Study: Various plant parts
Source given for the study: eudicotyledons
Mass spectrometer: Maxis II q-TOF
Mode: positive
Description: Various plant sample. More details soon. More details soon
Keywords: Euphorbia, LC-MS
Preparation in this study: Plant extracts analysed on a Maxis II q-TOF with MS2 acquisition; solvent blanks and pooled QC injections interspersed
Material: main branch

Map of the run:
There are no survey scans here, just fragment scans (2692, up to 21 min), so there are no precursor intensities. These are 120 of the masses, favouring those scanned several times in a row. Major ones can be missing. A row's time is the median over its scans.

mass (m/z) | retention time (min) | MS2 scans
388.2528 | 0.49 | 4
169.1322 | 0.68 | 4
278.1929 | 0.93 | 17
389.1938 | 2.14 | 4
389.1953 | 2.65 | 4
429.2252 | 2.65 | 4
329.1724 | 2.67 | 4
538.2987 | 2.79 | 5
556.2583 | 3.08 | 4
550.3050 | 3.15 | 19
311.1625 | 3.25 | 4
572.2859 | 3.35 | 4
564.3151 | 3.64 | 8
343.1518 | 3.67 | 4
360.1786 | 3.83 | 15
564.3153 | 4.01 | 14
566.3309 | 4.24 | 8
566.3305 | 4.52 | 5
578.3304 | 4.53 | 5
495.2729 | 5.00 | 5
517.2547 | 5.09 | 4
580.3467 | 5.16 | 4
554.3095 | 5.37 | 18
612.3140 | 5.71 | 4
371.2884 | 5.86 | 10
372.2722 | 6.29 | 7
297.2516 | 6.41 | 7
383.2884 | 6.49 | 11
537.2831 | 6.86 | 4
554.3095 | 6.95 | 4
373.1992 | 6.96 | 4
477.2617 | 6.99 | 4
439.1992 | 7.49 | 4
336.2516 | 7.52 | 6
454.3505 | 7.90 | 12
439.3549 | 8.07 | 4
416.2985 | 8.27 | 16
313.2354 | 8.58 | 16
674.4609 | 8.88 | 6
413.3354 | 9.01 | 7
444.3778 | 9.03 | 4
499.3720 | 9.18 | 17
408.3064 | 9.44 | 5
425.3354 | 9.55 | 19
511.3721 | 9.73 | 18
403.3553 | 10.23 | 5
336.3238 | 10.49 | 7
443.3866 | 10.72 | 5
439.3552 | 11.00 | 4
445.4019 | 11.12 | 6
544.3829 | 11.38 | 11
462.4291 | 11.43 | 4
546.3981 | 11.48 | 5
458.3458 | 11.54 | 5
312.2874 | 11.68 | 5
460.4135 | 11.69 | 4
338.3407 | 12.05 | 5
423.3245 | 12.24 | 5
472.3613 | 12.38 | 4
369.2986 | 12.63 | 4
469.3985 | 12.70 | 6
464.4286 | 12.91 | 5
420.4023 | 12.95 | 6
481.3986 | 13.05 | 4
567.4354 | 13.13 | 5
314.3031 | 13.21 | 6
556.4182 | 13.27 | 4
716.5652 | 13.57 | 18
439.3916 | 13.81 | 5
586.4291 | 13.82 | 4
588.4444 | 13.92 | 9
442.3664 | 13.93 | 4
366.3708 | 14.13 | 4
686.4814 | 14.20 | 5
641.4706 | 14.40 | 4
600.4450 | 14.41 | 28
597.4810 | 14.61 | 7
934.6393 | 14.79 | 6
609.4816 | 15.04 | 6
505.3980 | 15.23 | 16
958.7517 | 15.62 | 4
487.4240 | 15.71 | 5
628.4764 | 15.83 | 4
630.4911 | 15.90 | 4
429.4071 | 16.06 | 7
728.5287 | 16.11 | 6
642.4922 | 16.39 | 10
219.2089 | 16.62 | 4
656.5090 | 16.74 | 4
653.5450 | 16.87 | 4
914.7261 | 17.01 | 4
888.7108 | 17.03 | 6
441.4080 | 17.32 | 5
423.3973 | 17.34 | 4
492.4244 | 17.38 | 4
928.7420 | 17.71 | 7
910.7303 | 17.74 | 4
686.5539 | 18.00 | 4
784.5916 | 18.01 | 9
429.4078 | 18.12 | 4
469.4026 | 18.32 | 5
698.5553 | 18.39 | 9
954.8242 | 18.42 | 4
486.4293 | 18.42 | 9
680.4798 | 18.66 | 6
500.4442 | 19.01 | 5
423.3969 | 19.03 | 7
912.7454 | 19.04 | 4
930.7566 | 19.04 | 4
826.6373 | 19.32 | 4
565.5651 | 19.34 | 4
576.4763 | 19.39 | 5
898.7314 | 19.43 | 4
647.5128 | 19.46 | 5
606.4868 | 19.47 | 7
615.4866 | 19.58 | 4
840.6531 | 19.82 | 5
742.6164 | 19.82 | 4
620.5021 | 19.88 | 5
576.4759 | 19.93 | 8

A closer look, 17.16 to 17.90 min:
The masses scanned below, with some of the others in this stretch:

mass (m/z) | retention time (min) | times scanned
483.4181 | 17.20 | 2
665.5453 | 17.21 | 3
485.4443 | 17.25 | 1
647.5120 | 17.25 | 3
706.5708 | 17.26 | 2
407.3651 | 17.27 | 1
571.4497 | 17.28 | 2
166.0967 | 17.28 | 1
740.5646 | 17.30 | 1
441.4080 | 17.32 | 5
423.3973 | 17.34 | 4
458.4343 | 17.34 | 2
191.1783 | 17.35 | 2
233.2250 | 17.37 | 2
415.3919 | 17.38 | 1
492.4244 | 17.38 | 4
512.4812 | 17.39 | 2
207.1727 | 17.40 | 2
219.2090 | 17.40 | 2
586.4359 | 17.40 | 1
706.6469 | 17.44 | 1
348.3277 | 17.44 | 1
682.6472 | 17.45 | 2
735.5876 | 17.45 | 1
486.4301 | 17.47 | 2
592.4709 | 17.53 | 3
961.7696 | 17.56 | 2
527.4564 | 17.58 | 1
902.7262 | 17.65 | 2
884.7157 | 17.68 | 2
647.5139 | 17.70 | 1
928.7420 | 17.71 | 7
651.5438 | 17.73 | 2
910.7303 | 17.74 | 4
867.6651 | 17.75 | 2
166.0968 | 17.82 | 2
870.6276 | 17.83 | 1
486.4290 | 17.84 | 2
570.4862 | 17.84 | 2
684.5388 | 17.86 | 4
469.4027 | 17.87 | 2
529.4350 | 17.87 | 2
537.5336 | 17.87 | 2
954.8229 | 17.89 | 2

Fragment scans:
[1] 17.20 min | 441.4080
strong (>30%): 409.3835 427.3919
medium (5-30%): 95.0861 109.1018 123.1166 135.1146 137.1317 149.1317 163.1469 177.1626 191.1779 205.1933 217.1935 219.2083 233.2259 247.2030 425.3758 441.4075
Likely formula C31H52O ([M+H]+, ion C31H53O+). Estimated probability 0.86.
Peak assignments:
  m/z 95.0861 C7H11+
  m/z 109.1018 C8H13+
  m/z 123.1166 C9H15+
  m/z 135.1146 C10H15+
  m/z 137.1317 C10H17+
  m/z 149.1317 C11H17+
  m/z 163.1469 C12H19+
  m/z 177.1626 C13H21+
  m/z 191.1779 C14H23+
  m/z 205.1933 C15H25+
  m/z 217.1935 C16H25+
  m/z 219.2083 C16H27+
  m/z 233.2259 C17H29+
  m/z 247.2030 C17H27O+
  m/z 409.3835 C30H49+
  m/z 425.3758 C30H49O+
  m/z 427.3919 C30H51O+
  m/z 441.4075 C31H53O+ (precursor)

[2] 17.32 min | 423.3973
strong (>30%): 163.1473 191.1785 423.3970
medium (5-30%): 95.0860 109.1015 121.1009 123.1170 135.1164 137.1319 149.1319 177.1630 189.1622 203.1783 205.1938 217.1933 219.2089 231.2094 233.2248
Elutes with scan 1, and together they fit one molecule, C31H52O, as [M+H]+ there and [M+H-H2O]+ here. So this ion is probably C31H51+.
Peak assignments:
  m/z 95.0860 C7H11+
  m/z 109.1015 C8H13+
  m/z 121.1009 C9H13+
  m/z 123.1170 C9H15+
  m/z 135.1164 C10H15+
  m/z 137.1319 C10H17+
  m/z 149.1319 C11H17+
  m/z 163.1473 C12H19+
  m/z 177.1630 C13H21+
  m/z 189.1622 C14H21+
  m/z 191.1785 C14H23+
  m/z 203.1783 C15H23+
  m/z 205.1938 C15H25+
  m/z 217.1933 C16H25+
  m/z 219.2089 C16H27+
  m/z 231.2094 C17H27+
  m/z 233.2248 C17H29+
  m/z 423.3970 C31H51+ (precursor)

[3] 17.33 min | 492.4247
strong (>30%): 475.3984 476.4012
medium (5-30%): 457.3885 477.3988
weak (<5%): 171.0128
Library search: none. Ranked ion formulas (unconfirmed): C27H58NO6+, score 0.89; C31H58NOS+, score 0.10. If C27H58NO6+: fragment formulas: 475.3984 C27H55O6+, 457.3885 C27H53O5+. Neutral losses: NH3 to 475.3984.

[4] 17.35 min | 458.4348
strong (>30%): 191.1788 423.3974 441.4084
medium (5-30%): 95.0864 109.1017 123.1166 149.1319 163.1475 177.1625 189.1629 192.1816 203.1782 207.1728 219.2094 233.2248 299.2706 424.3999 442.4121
Elutes with scan 1, and together they fit one molecule, C31H52O, as [M+H]+ there and [M+NH4]+ here. The ion is then C31H56NO+.
Peak assignments:
  m/z 95.0864 C7H11+
  m/z 109.1017 C8H13+
  m/z 123.1166 C9H15+
  m/z 149.1319 C11H17+
  m/z 163.1475 C12H19+
  m/z 177.1625 C13H21+
  m/z 189.1629 C14H21+
  m/z 191.1788 C14H23+
  m/z 203.1782 C15H23+
  m/z 207.1728 C14H23O+
  m/z 219.2094 C16H27+
  m/z 233.2248 C17H29+
  m/z 299.2706 C22H35+
  m/z 423.3974 C31H51+
  m/z 441.4084 C31H53O+

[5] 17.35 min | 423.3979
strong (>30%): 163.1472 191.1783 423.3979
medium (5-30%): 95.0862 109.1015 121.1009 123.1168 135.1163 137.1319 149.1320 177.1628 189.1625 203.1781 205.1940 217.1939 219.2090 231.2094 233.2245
Comes out with scan 1, and the two masses fit one molecule, C31H52O, as [M+H]+ there and [M+H-H2O]+ here. So this ion is probably C31H51+.
Peak assignments:
  m/z 95.0862 C7H11+
  m/z 109.1015 C8H13+
  m/z 121.1009 C9H13+
  m/z 123.1168 C9H15+
  m/z 135.1163 C10H15+
  m/z 137.1319 C10H17+
  m/z 149.1320 C11H17+
  m/z 163.1472 C12H19+
  m/z 177.1628 C13H21+
  m/z 189.1625 C14H21+
  m/z 191.1783 C14H23+
  m/z 203.1781 C15H23+
  m/z 205.1940 C15H25+
  m/z 217.1939 C16H25+
  m/z 219.2090 C16H27+
  m/z 231.2094 C17H27+
  m/z 233.2245 C17H29+
  m/z 423.3979 C31H51+ (precursor)

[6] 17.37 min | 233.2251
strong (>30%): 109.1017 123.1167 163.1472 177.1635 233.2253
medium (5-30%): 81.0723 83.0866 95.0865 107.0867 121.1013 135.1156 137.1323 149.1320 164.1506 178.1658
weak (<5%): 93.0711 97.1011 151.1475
Ion formula probably C17H29+. Estimated probability 0.85.
Peak assignments:
  m/z 83.0866 C6H11+
  m/z 93.0711 C7H9+
  m/z 95.0865 C7H11+
  m/z 97.1011 C7H13+
  m/z 107.0867 C8H11+
  m/z 109.1017 C8H13+
  m/z 121.1013 C9H13+
  m/z 123.1167 C9H15+
  m/z 135.1156 C10H15+
  m/z 137.1323 C10H17+
  m/z 149.1320 C11H17+
  m/z 151.1475 C11H19+
  m/z 163.1472 C12H19+
  m/z 177.1635 C13H21+
  m/z 233.2253 C17H29+ (precursor)

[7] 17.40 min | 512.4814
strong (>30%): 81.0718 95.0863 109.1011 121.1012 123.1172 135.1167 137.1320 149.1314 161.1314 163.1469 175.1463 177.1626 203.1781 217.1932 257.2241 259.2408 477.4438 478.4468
Likely formula C35H58O ([M+NH4]+, ion C35H62NO+). Estimated probability 0.83.
Peak assignments:
  m/z 95.0863 C7H11+
  m/z 109.1011 C8H13+
  m/z 121.1012 C9H13+
  m/z 123.1172 C9H15+
  m/z 135.1167 C10H15+
  m/z 137.1320 C10H17+
  m/z 149.1314 C11H17+
  m/z 161.1314 C12H17+
  m/z 163.1469 C12H19+
  m/z 175.1463 C13H19+
  m/z 177.1626 C13H21+
  m/z 203.1781 C15H23+
  m/z 217.1932 C16H25+
  m/z 257.2241 C19H29+
  m/z 259.2408 C19H31+
  m/z 477.4438 C35H57+

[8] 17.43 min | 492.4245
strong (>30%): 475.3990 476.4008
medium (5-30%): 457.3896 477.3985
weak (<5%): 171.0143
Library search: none. Ranked ion formulas (unconfirmed): C27H58NO6+, score 0.86. If C27H58NO6+: peaks explained: 475.3990 C27H55O6+, 457.3896 C27H53O5+. Neutral losses: NH3 to 475.3990.

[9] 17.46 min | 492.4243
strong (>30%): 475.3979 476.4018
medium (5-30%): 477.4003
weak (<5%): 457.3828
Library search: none. Ranked ion formulas (unconfirmed): C27H58NO6+, score 0.83. If C27H58NO6+: assigned product ions: 475.3979 C27H55O6+, 457.3828 C27H53O5+. Neutral losses: NH3 to 475.3979.

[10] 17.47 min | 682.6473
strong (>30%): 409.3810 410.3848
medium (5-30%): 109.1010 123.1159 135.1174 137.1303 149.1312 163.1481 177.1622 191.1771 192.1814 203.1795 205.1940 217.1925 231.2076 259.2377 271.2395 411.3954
Likely formula C46H80O2 ([M+NH4]+, ion C46H84NO2+). A better scan would help confirm this. Estimated probability 0.88.
Peak assignments:
  m/z 109.1010 C8H13+
  m/z 123.1159 C9H15+
  m/z 135.1174 C10H15+
  m/z 137.1303 C10H17+
  m/z 149.1312 C11H17+
  m/z 163.1481 C12H19+
  m/z 177.1622 C13H21+
  m/z 191.1771 C14H23+
  m/z 203.1795 C15H23+
  m/z 205.1940 C15H25+
  m/z 217.1925 C16H25+
  m/z 231.2076 C17H27+
  m/z 271.2395 C20H31+
  m/z 409.3810 C30H49+
  m/z 411.3954 C30H51+

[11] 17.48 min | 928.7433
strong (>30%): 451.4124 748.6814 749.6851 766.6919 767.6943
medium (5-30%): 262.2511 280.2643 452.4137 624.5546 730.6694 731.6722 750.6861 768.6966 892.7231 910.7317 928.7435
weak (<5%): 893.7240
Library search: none. No confident formula. Neutral losses: C6H10O5 to 766.6919, C6H12O6 to 748.6814.

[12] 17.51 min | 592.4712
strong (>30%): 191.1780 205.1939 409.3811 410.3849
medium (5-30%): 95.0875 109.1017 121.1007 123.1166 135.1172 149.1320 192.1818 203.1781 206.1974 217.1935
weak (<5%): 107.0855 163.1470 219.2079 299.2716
Likely formula C39H58O3 ([M+NH4]+, ion C39H62NO3+). Estimated probability 0.78.
Peak assignments:
  m/z 107.0855 C8H11+
  m/z 109.1017 C8H13+
  m/z 121.1007 C9H13+
  m/z 123.1166 C9H15+
  m/z 135.1172 C10H15+
  m/z 149.1320 C11H17+
  m/z 163.1470 C12H19+
  m/z 191.1780 C14H23+
  m/z 203.1781 C15H23+
  m/z 205.1939 C15H25+
  m/z 217.1935 C16H25+
  m/z 219.2079 C16H27+
  m/z 299.2716 C22H35+
  m/z 409.3811 C30H49+

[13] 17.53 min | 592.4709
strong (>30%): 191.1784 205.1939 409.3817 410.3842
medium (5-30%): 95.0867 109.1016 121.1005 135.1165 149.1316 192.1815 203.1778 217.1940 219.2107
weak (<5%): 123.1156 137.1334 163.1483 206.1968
Likely formula C39H58O3 ([M+NH4]+, ion C39H62NO3+). Estimated probability 0.78.
Peak assignments:
  m/z 95.0867 C7H11+
  m/z 109.1016 C8H13+
  m/z 121.1005 C9H13+
  m/z 123.1156 C9H15+
  m/z 135.1165 C10H15+
  m/z 137.1334 C10H17+
  m/z 149.1316 C11H17+
  m/z 163.1483 C12H19+
  m/z 191.1784 C14H23+
  m/z 203.1778 C15H23+
  m/z 205.1939 C15H25+
  m/z 217.1940 C16H25+
  m/z 219.2107 C16H27+
  m/z 409.3817 C30H49+

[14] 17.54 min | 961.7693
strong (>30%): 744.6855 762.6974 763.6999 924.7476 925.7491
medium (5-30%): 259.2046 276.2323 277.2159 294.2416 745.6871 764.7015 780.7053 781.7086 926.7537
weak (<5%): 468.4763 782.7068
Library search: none. No confident formula. Neutral losses: 2 H2O to 925.7491, C6H12O6 to 781.7086.

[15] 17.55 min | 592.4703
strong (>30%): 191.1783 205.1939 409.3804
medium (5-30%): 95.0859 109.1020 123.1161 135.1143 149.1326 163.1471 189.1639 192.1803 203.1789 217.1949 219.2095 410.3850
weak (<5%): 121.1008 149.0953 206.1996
Likely formula C39H58O3 ([M+NH4]+, ion C39H62NO3+). Estimated probability 0.77.
Peak assignments:
  m/z 95.0859 C7H11+
  m/z 109.1020 C8H13+
  m/z 121.1008 C9H13+
  m/z 123.1161 C9H15+
  m/z 149.0953 C10H13O+
  m/z 149.1326 C11H17+
  m/z 163.1471 C12H19+
  m/z 189.1639 C14H21+
  m/z 191.1783 C14H23+
  m/z 203.1789 C15H23+
  m/z 205.1939 C15H25+
  m/z 217.1949 C16H25+
  m/z 219.2095 C16H27+
  m/z 409.3804 C30H49+

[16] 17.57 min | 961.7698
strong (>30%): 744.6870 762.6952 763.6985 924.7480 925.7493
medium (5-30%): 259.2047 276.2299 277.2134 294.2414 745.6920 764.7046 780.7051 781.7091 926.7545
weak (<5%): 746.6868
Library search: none. No confident formula. Neutral losses: 2 H2O to 925.7493, C6H12O6 to 781.7091.

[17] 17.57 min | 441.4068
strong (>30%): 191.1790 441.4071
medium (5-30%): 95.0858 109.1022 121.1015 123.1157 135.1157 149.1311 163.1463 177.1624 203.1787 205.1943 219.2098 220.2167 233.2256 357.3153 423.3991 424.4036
Likely formula C31H52O ([M+H]+, ion C31H53O+). Estimated probability 0.90.
Peak assignments:
  m/z 95.0858 C7H11+
  m/z 109.1022 C8H13+
  m/z 121.1015 C9H13+
  m/z 123.1157 C9H15+
  m/z 135.1157 C10H15+
  m/z 149.1311 C11H17+
  m/z 163.1463 C12H19+
  m/z 177.1624 C13H21+
  m/z 191.1790 C14H23+
  m/z 203.1787 C15H23+
  m/z 205.1943 C15H25+
  m/z 219.2098 C16H27+
  m/z 233.2256 C17H29+
  m/z 357.3153 C25H41O+
  m/z 423.3991 C31H51+
  m/z 441.4071 C31H53O+ (precursor)

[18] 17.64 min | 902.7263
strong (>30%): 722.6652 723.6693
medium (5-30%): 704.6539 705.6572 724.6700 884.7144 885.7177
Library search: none. No confident formula. Neutral losses: H2O to 884.7144, C6H12O6 to 722.6652.

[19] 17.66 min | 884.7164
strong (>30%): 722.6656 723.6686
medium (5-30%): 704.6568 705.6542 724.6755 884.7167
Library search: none. No confident formula. Neutral losses: C6H10O5 to 722.6656, C6H12O6 to 704.6568.

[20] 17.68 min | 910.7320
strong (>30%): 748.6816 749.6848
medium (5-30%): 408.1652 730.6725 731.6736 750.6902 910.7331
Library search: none. No confident formula. Neutral losses: C6H10O5 to 748.6816, C6H12O6 to 730.6725.

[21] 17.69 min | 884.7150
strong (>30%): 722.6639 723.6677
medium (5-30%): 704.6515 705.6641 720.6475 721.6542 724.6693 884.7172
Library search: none. No confident formula. Neutral losses: C6H10O5 to 722.6639, C6H12O6 to 704.6515.

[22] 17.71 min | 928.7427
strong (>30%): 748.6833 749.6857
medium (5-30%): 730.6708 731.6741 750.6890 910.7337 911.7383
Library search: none. No confident formula. Neutral losses: H2O to 910.7337, C6H12O6 to 748.6833.

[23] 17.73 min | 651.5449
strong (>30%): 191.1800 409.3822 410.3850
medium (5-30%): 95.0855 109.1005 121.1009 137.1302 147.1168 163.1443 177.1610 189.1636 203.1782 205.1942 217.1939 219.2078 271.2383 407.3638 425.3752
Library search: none. Ranked ion formulas (unconfirmed): C42H71N2O3+, score 0.13.

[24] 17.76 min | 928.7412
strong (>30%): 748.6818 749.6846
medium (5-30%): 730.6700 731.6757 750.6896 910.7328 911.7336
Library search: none. No confident formula. Neutral losses: H2O to 910.7328, C6H12O6 to 748.6818.

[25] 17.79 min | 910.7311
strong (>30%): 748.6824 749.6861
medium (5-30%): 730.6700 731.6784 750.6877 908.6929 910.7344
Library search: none. No confident formula. Neutral losses: C6H10O5 to 748.6824, C6H12O6 to 730.6700.

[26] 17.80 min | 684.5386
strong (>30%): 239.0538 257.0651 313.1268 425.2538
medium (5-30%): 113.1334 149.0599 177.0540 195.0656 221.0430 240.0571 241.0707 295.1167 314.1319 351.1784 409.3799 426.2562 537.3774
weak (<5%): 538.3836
Ion formula probably C39H74NO8+. Estimated probability 0.65.
Peak assignments:
  m/z 113.1334 C8H17+
  m/z 149.0599 C9H9O2+
  m/z 177.0540 C10H9O3+
  m/z 195.0656 C10H11O4+
  m/z 221.0430 C11H9O5+
  m/z 239.0538 C11H11O6+
  m/z 241.0707 C11H13O6+
  m/z 257.0651 C11H13O7+
  m/z 295.1167 C15H19O6+
  m/z 313.1268 C15H21O7+
  m/z 351.1784 C19H27O6+

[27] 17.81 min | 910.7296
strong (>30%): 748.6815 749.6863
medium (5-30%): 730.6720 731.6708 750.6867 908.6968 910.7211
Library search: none. No confident formula. Neutral losses: C6H10O5 to 748.6815, C6H12O6 to 730.6720.

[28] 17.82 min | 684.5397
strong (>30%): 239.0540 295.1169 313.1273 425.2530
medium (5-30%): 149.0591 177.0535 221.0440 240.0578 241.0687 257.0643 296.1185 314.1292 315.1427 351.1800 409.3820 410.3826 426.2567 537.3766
Ion formula probably C39H74NO8+.
Peak assignments:
  m/z 149.0591 C9H9O2+
  m/z 177.0535 C10H9O3+
  m/z 221.0440 C11H9O5+
  m/z 239.0540 C11H11O6+
  m/z 241.0687 C11H13O6+
  m/z 257.0643 C11H13O7+
  m/z 295.1169 C15H19O6+
  m/z 313.1273 C15H21O7+
  m/z 315.1427 C15H23O7+
  m/z 351.1800 C19H27O6+

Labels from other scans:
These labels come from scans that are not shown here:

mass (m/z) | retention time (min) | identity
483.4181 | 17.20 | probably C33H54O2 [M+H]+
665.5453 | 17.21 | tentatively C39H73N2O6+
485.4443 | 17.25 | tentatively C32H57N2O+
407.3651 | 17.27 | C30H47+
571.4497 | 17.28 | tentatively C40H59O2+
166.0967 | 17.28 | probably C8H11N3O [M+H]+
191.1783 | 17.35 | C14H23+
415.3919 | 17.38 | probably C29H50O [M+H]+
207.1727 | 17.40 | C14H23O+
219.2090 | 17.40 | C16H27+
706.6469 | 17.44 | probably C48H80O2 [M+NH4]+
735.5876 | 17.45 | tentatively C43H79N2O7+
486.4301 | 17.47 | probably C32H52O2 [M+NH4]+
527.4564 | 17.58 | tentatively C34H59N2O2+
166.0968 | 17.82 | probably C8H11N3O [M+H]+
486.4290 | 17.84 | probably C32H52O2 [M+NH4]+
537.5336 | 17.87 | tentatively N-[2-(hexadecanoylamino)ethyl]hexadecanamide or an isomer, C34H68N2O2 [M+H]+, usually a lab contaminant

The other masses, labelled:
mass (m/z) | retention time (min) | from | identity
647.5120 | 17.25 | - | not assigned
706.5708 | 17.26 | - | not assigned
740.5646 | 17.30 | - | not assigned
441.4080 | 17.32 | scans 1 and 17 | probably C31H52O [M+H]+
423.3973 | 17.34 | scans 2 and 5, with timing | probably [M+H-H2O]+ of the molecule that gives 441.4080 (C31H52O)
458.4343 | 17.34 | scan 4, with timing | probably [M+NH4]+ of the molecule that gives 441.4080 (C31H52O)
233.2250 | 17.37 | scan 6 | tentatively C17H29+
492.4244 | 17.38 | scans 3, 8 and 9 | not assigned
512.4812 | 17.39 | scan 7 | probably C35H58O [M+NH4]+
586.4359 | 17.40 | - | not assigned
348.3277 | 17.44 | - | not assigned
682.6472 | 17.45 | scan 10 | probably C46H80O2 [M+NH4]+
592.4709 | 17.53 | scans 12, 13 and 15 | probably C39H58O3 [M+NH4]+
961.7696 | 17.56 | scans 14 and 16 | not assigned
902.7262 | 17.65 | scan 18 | not assigned
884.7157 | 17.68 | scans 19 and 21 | not assigned
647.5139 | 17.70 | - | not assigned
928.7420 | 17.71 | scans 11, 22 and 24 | not assigned
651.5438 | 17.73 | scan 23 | not assigned
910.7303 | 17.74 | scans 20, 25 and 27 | not assigned
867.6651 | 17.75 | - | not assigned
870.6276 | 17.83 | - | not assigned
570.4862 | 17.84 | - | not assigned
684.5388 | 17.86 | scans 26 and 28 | tentatively C39H74NO8+
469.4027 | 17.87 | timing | probably [M+H]+ of the molecule that gives 486.4290 (C32H52O2)
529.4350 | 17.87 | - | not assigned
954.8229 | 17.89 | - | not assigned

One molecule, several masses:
- At 17.32 min, 3 masses probably come from one molecule, C31H52O: 441.4080 [M+H]+, 458.4343 [M+NH4]+ and 423.3973 [M+H-H2O]+.
- At 17.84 min, 2 masses probably come from one molecule, C32H52O2: 486.4290 [M+NH4]+ and 469.4027 [M+H]+.